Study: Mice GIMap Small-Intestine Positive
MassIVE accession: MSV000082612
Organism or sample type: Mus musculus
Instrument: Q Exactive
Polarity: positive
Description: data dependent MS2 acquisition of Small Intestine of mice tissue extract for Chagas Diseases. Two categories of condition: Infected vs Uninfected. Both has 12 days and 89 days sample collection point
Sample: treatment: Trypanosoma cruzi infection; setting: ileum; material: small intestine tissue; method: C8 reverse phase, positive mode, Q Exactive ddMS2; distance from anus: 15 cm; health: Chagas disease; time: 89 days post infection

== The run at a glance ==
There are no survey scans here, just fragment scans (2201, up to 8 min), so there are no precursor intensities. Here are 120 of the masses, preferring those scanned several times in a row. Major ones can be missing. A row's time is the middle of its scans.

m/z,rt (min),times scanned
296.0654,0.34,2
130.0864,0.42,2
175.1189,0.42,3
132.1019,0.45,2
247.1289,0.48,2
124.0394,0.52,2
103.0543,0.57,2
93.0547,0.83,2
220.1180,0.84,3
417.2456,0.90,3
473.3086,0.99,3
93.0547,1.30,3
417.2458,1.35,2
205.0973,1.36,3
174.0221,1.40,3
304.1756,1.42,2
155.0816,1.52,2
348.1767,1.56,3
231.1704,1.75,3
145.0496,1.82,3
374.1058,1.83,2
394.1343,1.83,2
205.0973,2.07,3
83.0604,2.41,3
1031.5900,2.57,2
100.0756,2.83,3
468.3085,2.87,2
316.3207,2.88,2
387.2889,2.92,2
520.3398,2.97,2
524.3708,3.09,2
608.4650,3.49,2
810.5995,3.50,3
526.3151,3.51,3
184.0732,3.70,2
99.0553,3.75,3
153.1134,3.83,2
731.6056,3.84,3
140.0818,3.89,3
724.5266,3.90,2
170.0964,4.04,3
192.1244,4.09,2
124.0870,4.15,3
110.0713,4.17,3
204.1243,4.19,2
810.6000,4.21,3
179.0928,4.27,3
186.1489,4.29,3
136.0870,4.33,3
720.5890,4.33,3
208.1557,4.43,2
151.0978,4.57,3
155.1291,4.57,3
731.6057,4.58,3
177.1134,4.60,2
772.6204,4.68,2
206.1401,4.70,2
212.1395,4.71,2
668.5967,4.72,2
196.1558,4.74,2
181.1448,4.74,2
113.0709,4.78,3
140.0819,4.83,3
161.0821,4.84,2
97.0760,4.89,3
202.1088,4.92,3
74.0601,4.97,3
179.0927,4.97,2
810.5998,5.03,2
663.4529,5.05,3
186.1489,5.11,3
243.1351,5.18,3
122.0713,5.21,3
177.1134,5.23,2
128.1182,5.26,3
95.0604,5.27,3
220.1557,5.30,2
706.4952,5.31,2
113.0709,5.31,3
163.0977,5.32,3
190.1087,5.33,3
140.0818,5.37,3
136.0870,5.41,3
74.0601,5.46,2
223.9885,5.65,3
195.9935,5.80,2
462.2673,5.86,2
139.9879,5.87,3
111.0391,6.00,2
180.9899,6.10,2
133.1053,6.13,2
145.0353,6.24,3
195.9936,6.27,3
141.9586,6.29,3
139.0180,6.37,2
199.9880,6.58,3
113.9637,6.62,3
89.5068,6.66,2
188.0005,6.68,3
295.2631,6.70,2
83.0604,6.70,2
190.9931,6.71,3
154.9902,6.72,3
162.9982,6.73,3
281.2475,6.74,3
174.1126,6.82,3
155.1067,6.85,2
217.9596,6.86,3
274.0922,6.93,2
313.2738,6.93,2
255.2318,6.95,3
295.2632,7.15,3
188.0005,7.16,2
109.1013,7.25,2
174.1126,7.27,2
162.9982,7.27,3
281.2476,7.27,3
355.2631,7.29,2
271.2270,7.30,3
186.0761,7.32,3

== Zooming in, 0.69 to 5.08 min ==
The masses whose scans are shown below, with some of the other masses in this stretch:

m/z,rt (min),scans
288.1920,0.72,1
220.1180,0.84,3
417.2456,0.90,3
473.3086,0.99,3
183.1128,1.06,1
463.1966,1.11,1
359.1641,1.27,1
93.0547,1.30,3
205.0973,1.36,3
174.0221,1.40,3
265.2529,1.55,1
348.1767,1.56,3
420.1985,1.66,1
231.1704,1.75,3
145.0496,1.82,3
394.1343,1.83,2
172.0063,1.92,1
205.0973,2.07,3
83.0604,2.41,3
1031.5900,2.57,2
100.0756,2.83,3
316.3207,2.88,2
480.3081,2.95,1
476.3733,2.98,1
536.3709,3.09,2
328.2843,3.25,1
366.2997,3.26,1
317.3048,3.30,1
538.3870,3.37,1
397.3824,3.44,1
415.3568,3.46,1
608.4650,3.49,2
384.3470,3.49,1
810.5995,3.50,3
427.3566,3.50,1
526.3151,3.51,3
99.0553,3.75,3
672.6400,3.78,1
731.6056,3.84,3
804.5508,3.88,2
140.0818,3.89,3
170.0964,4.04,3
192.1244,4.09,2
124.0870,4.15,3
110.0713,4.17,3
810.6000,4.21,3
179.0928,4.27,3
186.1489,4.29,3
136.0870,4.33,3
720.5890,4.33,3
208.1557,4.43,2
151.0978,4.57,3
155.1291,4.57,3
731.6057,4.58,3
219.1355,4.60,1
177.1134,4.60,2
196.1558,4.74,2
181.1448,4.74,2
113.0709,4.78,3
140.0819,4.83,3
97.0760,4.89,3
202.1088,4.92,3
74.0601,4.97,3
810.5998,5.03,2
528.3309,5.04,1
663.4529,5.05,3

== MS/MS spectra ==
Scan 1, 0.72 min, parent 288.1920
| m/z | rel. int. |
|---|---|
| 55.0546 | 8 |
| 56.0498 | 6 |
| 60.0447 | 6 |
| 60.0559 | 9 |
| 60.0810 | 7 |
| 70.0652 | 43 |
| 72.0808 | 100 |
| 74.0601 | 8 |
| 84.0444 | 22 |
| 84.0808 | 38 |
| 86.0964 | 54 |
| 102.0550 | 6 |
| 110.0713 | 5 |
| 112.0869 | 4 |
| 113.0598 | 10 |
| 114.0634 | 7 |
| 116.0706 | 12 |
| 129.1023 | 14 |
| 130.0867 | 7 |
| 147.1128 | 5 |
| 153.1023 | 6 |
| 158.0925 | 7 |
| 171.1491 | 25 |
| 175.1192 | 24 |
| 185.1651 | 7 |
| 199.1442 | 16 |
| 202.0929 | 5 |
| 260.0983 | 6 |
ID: Likely formula C13H25N3O4 ([M+H]+, ion C13H26N3O4+).

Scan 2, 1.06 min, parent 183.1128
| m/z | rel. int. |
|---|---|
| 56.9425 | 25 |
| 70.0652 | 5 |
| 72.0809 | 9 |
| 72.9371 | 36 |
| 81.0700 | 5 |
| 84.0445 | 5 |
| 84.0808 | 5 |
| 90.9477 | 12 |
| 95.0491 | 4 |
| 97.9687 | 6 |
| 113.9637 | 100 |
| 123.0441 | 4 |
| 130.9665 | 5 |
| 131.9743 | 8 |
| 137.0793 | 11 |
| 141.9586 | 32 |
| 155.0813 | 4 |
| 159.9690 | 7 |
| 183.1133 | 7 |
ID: Reads as inorganic or metal-containing ion.

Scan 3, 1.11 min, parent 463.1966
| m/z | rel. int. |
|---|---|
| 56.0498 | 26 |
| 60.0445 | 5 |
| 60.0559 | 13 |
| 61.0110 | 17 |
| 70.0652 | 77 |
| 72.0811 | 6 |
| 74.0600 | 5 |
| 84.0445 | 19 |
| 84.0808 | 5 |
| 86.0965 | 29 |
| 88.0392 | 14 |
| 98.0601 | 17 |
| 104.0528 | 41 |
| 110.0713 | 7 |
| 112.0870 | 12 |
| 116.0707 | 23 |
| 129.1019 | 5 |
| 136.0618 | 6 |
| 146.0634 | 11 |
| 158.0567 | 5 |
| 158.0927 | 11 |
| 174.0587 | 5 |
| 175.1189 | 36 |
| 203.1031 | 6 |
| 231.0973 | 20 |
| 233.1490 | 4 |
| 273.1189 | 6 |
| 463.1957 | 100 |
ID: Small ions: 116.0707 C5H10NO2+, 86.0965 C5H12N+, 84.0445 C4H6NO+, 70.0652 C4H8N+, 56.0498 C3H6N+. Often a marker: 86.0965 (leucine or isoleucine immonium), 84.0445 (glutamate or glutamine fragment), 70.0652 (proline immonium); isomers are possible.

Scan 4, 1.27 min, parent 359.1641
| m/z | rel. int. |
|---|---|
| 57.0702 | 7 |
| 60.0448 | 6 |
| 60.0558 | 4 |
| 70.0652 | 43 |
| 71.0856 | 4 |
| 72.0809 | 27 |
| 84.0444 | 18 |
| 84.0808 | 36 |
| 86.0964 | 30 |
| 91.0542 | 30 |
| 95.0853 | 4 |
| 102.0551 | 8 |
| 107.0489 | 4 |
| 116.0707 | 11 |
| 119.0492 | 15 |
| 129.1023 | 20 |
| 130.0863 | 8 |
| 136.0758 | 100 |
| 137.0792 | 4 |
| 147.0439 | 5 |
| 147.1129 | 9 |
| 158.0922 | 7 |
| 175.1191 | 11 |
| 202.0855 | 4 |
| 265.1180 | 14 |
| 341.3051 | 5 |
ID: Small ions: 136.0758 C8H10NO+, 91.0542 C7H7+, 86.0964 C5H12N+, 84.0808 C5H10N+, 70.0652 C4H8N+. Often a marker: 136.0758 (tyrosine immonium), 91.0542 (benzyl or tropylium), 86.0964 (leucine or isoleucine immonium); isomers are possible. Formula candidates: C16H27N2O5S+, score 0.08.

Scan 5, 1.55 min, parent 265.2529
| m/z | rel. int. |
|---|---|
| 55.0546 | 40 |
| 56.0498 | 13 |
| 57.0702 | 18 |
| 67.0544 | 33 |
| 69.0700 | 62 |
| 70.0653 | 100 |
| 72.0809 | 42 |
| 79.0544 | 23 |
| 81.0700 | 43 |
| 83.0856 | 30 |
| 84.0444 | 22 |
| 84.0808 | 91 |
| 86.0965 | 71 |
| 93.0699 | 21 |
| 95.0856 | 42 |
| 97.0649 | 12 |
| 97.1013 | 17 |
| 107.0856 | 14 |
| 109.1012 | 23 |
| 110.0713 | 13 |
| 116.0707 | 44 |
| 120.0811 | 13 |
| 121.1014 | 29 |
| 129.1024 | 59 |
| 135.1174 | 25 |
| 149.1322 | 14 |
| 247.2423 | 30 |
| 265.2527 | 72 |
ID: Neutral losses: H2O to 247.2423. Small ions: 95.0856 C7H11+, 81.0700 C6H9+, 69.0700 C5H9+, 67.0544 C5H7+, 55.0546 C4H7+.

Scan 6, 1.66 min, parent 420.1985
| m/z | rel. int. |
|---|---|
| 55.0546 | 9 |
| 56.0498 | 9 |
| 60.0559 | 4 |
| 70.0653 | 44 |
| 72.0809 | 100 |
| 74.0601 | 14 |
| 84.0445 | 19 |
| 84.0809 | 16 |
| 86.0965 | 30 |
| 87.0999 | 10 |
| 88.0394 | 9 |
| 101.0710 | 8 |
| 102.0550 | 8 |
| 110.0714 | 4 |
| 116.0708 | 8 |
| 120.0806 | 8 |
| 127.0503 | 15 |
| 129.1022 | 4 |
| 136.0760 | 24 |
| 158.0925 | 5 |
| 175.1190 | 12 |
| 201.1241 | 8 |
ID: Small ions: 136.0760 C8H10NO+, 86.0965 C5H12N+, 84.0445 C4H6NO+, 72.0809 C4H10N+, 70.0653 C4H8N+. Often a marker: 136.0760 (tyrosine immonium), 86.0965 (leucine or isoleucine immonium), 84.0445 (glutamate or glutamine fragment); isomers are possible. Formula candidates: C18H34N3O4S2+, score 0.09; C17H30N3O9+, score 0.08.

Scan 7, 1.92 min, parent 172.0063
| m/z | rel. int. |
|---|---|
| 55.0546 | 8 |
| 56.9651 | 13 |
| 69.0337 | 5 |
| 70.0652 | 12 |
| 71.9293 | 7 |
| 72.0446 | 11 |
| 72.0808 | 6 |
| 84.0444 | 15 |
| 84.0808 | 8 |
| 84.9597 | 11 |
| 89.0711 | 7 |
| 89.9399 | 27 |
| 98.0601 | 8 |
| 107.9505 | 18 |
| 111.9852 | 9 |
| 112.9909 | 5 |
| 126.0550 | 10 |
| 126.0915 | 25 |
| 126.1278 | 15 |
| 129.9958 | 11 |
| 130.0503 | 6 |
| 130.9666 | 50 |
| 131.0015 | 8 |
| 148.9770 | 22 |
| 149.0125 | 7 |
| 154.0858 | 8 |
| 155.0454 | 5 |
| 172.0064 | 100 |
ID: Neutral losses: C2H2O to 129.9958, C2H4O2 to 111.9852. Small ions: 84.0444 C4H6NO+, 69.0337 C4H5O+. Often a marker: 84.0444 (glutamate or glutamine fragment); isomers are possible.

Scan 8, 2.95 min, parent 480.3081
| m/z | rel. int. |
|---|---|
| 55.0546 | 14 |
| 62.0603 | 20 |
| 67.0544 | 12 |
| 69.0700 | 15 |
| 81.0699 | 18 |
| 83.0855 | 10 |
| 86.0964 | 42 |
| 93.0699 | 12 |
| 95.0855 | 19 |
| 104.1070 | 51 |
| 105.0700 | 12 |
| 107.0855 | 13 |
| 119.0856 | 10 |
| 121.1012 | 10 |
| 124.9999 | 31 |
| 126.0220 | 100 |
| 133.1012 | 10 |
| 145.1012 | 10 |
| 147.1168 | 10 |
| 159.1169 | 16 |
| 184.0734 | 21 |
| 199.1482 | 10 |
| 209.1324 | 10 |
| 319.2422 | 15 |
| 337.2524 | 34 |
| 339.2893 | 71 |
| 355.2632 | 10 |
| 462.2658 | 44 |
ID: Neutral losses: C2H8NO4P to 339.2893. Assigned product ions: 339.2893 C21H39O3+, 104.1070 C5H14NO+. Tentative composition C23H47NO7P+. Class: Glycerophospholipids.

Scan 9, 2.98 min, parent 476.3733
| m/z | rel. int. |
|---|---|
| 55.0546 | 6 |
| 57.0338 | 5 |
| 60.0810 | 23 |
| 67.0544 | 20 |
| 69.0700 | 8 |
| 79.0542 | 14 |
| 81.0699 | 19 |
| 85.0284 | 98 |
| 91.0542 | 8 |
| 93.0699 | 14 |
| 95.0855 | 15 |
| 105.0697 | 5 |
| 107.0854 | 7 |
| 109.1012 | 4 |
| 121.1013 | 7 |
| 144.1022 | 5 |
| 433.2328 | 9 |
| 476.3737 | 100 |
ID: Fragments are those of a acylcarnitine. Mass fits CAR 22:4, C29H49NO4, as [M+H]+. The chain is known only by its carbons and double bonds.

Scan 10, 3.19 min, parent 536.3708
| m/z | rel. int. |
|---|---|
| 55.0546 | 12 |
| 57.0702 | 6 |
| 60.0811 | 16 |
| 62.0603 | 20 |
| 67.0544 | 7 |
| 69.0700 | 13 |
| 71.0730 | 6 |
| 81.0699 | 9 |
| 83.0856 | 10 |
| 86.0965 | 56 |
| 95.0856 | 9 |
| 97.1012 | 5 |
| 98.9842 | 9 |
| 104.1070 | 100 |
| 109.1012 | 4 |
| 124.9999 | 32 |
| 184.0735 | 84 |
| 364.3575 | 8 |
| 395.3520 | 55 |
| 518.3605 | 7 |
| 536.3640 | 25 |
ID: Composition C27H55NO7P+; not identified further. Class: Glycerophospholipids.

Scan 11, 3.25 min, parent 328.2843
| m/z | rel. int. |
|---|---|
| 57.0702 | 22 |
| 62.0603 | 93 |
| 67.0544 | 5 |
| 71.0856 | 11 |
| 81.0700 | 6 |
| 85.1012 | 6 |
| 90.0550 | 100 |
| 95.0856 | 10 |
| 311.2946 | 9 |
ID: Likely formula C19H37NO3 ([M+H]+, ion C19H38NO3+). Class: Carboxylic acids and derivatives.
Ranked candidates for C19H37NO3 [M+H]+:
- Ala-C16:0, CCCCCCCCCCCCCCCC(=O)NC(C)C(=O)O (0.27)
- C16:0-NAGME, CCCCCCCCCCCCCCCC(=O)NCC(=O)OC (0.05)
- other (0.68)

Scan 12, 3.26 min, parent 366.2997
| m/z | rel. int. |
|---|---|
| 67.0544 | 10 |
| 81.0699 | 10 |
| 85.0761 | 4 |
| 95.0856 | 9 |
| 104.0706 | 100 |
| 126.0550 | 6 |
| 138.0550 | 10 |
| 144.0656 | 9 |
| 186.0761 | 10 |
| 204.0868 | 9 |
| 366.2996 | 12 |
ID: Composition C22H40NO3+; not identified further.

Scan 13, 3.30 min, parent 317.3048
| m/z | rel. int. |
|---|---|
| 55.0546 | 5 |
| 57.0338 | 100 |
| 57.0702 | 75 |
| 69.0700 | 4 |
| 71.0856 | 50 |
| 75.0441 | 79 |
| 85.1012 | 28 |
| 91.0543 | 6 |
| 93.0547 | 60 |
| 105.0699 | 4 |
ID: Assigned product ions: 93.0547 C3H9O3+, 85.1012 C6H13+, 75.0441 C3H7O2+, 71.0856 C5H11+, 57.0702 C4H9+, 57.0338 C3H5O+. Level 3: C19H40O3 | [M+H]+ | MG O-16:0 or isomer. The spectrum gives chain length, not branching or attachment site. Compound class: ether monoacylglycerol.

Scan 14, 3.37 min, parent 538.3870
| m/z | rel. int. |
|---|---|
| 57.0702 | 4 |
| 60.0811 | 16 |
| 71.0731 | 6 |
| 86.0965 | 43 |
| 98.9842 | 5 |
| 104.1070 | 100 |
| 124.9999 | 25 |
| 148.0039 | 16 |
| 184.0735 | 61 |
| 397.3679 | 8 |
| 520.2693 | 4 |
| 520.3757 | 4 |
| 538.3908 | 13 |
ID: Composition C27H57NO7P+; not identified further. Class: Glycerophospholipids.

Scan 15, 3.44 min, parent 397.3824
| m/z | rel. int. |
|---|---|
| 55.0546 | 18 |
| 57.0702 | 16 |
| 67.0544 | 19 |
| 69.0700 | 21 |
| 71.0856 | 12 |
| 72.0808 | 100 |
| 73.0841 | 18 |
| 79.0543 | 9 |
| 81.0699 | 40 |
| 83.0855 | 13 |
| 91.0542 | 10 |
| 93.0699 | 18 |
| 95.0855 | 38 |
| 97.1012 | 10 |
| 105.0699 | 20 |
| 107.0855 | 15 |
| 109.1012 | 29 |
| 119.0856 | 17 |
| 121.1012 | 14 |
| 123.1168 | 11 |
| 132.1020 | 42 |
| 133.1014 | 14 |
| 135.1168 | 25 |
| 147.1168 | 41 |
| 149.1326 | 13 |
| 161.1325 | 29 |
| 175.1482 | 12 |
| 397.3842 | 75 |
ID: Small ions: 147.1168 C11H15+, 132.1020 C6H14NO2+, 95.0855 C7H11+, 81.0699 C6H9+, 72.0808 C4H10N+.

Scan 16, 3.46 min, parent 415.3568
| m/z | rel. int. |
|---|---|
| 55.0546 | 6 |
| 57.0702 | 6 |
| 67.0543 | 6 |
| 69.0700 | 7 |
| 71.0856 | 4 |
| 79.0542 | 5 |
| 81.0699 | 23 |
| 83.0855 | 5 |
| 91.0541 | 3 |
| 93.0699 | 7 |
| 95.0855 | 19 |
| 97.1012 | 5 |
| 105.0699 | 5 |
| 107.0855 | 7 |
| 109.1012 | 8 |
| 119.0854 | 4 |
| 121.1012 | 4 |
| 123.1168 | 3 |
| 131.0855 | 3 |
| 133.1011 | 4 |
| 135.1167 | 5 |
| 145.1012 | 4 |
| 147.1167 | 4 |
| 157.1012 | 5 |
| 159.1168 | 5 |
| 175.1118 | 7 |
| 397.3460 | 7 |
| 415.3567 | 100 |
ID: Fragment formulas: 397.3460 C28H45O+, 109.1012 C8H13+, 95.0855 C7H11+, 81.0699 C6H9+. Likely formula C28H46O2 ([M+H]+, ion C28H47O2+). Class: Steroids and steroid derivatives.
Ranked candidates for C28H46O2 [M+H]+:
- 7-Ketocampesterol, CC(C)C(C)CCC(C)C1CCC2C3C(=O)C=C4CC(O)CCC4(C)C3CCC12C (0.12)
- CC(C)C(C)CCC(C)C1CCC2C3C(C=O)=C4CC(O)CCC4(C)C3CCC12C (0.10)
- 5a-Campestan-3,6-dion, CC(C)C(C)CCC(C)C1CCC2C3CC(=O)C4CC(=O)CCC4(C)C3CCC12C (0.04)
- CCC(CCCC1CCC2C3C(=O)C=C4CC(O)CCC4(C)C3CCC12C)C(C)C (0.04)
- CC(CCCC(C)(C)C)C1CCC2C3C(=O)C=C4CC(O)CCC4(C)C3CCC12C (0.03)
- other (0.67)

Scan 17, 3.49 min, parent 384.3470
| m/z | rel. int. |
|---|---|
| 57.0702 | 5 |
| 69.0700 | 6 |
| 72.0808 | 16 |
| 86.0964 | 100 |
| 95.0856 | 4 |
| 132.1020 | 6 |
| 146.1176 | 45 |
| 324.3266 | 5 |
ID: Likely formula C23H45NO3 ([M+H]+, ion C23H46NO3+). Class: Carboxylic acids and derivatives.

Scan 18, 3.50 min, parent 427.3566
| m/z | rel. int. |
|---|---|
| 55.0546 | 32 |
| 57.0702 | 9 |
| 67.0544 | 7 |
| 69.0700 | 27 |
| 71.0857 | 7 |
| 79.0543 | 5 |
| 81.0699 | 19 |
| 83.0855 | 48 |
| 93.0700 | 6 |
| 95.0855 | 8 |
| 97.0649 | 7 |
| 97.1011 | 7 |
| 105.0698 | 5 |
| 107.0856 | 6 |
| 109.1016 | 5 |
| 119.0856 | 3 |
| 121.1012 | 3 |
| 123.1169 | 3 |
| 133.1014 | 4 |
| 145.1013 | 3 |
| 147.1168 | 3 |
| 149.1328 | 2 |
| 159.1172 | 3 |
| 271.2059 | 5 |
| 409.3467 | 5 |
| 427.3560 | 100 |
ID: Fragment formulas: 83.0855 C6H11+, 69.0700 C5H9+, 55.0546 C4H7+. Likely formula C29H46O2 ([M+H]+, ion C29H47O2+). Class: Steroids and steroid derivatives.
Ranked candidates for C29H46O2 [M+H]+:
- 6-Hydroxystigmasta-4,22-dien-3-one, CCC(C=CC(C)C1CCC2C3CC(O)C4=CC(=O)CCC4(C)C3CCC12C)C(C)C (0.10)
- 7-Oxostigmasterol, CCC(C=CC(C)C1CCC2C3C(=O)C=C4CC(O)CCC4(C)C3CCC12C)C(C)C (0.10)
- CCC(C=CC(C)C1CCC2C3CC(=O)C4CC5OC5CC4(C)C3CCC12C)C(C)C (0.07)
- CCC(C=CC(C)C1CCC2C3CC=C4CC(O)CC(=O)C4(C)C3CCC12C)C(C)C (0.04)
- other (0.69)

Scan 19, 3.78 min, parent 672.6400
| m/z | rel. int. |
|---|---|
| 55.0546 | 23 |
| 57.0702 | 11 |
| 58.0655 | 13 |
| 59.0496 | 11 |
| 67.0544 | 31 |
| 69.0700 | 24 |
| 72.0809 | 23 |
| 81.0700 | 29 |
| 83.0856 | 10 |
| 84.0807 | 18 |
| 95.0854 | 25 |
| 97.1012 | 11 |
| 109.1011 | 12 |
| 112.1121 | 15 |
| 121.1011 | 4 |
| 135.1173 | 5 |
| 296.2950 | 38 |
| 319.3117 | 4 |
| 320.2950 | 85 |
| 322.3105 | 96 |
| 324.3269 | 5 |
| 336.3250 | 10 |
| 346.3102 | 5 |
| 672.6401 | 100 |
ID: Assigned ions: 322.3105 C21H40NO+, 320.2950 C21H38NO+, 296.2950 C19H38NO+. Tentative composition C43H82N3O2+.
Ranked candidates for C43H81N3O2 [M+H]+:
- CCCCCC=CCC=CCCCCCCCC(=O)NCCCCNCCCNC(=O)CCCCCCCC=CCCCCCCCC (in silico) (0.19)
- other (0.81)

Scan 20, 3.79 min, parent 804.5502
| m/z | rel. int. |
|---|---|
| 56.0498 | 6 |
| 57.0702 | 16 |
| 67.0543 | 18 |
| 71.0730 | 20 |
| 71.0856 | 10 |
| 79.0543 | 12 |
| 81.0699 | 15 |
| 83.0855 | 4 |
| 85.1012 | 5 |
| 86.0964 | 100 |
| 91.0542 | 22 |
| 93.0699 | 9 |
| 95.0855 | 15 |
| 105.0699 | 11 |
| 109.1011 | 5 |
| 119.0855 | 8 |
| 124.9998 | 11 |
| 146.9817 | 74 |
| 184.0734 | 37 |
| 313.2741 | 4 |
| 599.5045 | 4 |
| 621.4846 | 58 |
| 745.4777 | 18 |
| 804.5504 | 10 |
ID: Neutral losses: C3H9N to 745.4777. Likely formula C44H80NO8P ([M+Na]+, ion C44H80NNaO8P+). Class: Glycerophospholipids.

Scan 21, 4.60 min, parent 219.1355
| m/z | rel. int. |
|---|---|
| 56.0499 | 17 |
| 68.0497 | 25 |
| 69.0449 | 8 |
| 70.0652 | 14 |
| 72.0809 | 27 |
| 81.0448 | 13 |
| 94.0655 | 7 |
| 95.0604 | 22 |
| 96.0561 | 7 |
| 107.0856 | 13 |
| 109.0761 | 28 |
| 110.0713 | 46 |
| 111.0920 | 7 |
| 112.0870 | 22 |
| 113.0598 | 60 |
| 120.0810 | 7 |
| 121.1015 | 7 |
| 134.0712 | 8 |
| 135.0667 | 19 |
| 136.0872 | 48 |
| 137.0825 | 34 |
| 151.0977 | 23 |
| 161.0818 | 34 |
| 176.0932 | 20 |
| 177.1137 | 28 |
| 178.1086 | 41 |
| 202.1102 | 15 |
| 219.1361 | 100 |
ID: Neutral losses: NH3 to 202.1102. Tentative composition C10H15N6+.

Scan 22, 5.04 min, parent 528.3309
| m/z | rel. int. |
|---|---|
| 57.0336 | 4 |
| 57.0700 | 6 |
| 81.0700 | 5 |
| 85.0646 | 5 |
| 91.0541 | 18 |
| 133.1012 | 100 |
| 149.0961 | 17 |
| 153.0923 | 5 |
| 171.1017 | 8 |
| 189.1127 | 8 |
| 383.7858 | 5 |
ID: Tentative composition C31H46NO6+.

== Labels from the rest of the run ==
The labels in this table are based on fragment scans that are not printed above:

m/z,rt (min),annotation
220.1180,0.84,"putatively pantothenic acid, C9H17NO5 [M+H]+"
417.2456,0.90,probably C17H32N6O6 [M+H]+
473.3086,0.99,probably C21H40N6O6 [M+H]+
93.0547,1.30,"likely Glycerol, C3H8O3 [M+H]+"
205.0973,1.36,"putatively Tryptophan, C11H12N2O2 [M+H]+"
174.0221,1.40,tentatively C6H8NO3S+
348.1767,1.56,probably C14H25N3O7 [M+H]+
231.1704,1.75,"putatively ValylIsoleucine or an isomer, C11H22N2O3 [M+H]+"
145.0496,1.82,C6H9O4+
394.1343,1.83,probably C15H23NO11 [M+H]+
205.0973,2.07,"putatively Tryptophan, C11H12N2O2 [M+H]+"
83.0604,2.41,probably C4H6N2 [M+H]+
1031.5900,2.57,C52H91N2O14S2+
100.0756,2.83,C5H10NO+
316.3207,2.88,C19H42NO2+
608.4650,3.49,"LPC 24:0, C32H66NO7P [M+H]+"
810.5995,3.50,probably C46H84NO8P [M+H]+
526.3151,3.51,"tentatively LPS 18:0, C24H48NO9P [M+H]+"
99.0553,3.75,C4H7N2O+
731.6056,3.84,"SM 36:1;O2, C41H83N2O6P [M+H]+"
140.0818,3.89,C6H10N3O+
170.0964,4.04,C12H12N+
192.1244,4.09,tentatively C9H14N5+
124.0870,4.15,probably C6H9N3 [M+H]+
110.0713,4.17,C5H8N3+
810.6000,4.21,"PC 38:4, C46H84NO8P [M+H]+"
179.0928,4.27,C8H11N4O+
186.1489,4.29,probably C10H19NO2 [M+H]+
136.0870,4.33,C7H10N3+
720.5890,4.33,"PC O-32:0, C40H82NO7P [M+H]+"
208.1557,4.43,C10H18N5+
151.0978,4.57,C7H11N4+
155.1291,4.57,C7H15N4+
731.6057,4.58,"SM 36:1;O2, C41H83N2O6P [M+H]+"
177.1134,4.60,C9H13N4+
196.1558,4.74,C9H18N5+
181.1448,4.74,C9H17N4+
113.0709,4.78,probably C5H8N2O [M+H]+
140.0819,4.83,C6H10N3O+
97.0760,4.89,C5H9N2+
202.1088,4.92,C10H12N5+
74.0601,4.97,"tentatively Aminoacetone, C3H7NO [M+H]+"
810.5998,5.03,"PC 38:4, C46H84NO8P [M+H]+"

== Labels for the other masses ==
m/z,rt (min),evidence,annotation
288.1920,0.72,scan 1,probably C13H25N3O4 [M+H]+
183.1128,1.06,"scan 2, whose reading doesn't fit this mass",unlabelled
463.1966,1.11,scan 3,unlabelled
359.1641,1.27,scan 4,unlabelled
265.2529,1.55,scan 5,unlabelled
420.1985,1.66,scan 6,unlabelled
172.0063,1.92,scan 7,unlabelled
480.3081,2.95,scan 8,tentatively C23H47NO7P+
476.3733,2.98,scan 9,"CAR 22:4, C29H49NO4 [M+H]+"
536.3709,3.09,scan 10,C27H55NO7P+
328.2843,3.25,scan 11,probably C19H37NO3 [M+H]+
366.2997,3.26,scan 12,C22H40NO3+
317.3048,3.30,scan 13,"tentatively MG O-16:0 or an isomer, C19H40O3 [M+H]+"
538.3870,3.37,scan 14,C27H57NO7P+
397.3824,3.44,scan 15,unlabelled
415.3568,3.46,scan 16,probably C28H46O2 [M+H]+
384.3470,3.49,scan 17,probably C23H45NO3 [M+H]+
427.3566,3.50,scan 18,probably C29H46O2 [M+H]+
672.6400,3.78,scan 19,tentatively C43H82N3O2+
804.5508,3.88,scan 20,probably C44H80NO8P [M+Na]+
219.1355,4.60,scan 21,tentatively C10H15N6+
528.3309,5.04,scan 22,tentatively C31H46NO6+
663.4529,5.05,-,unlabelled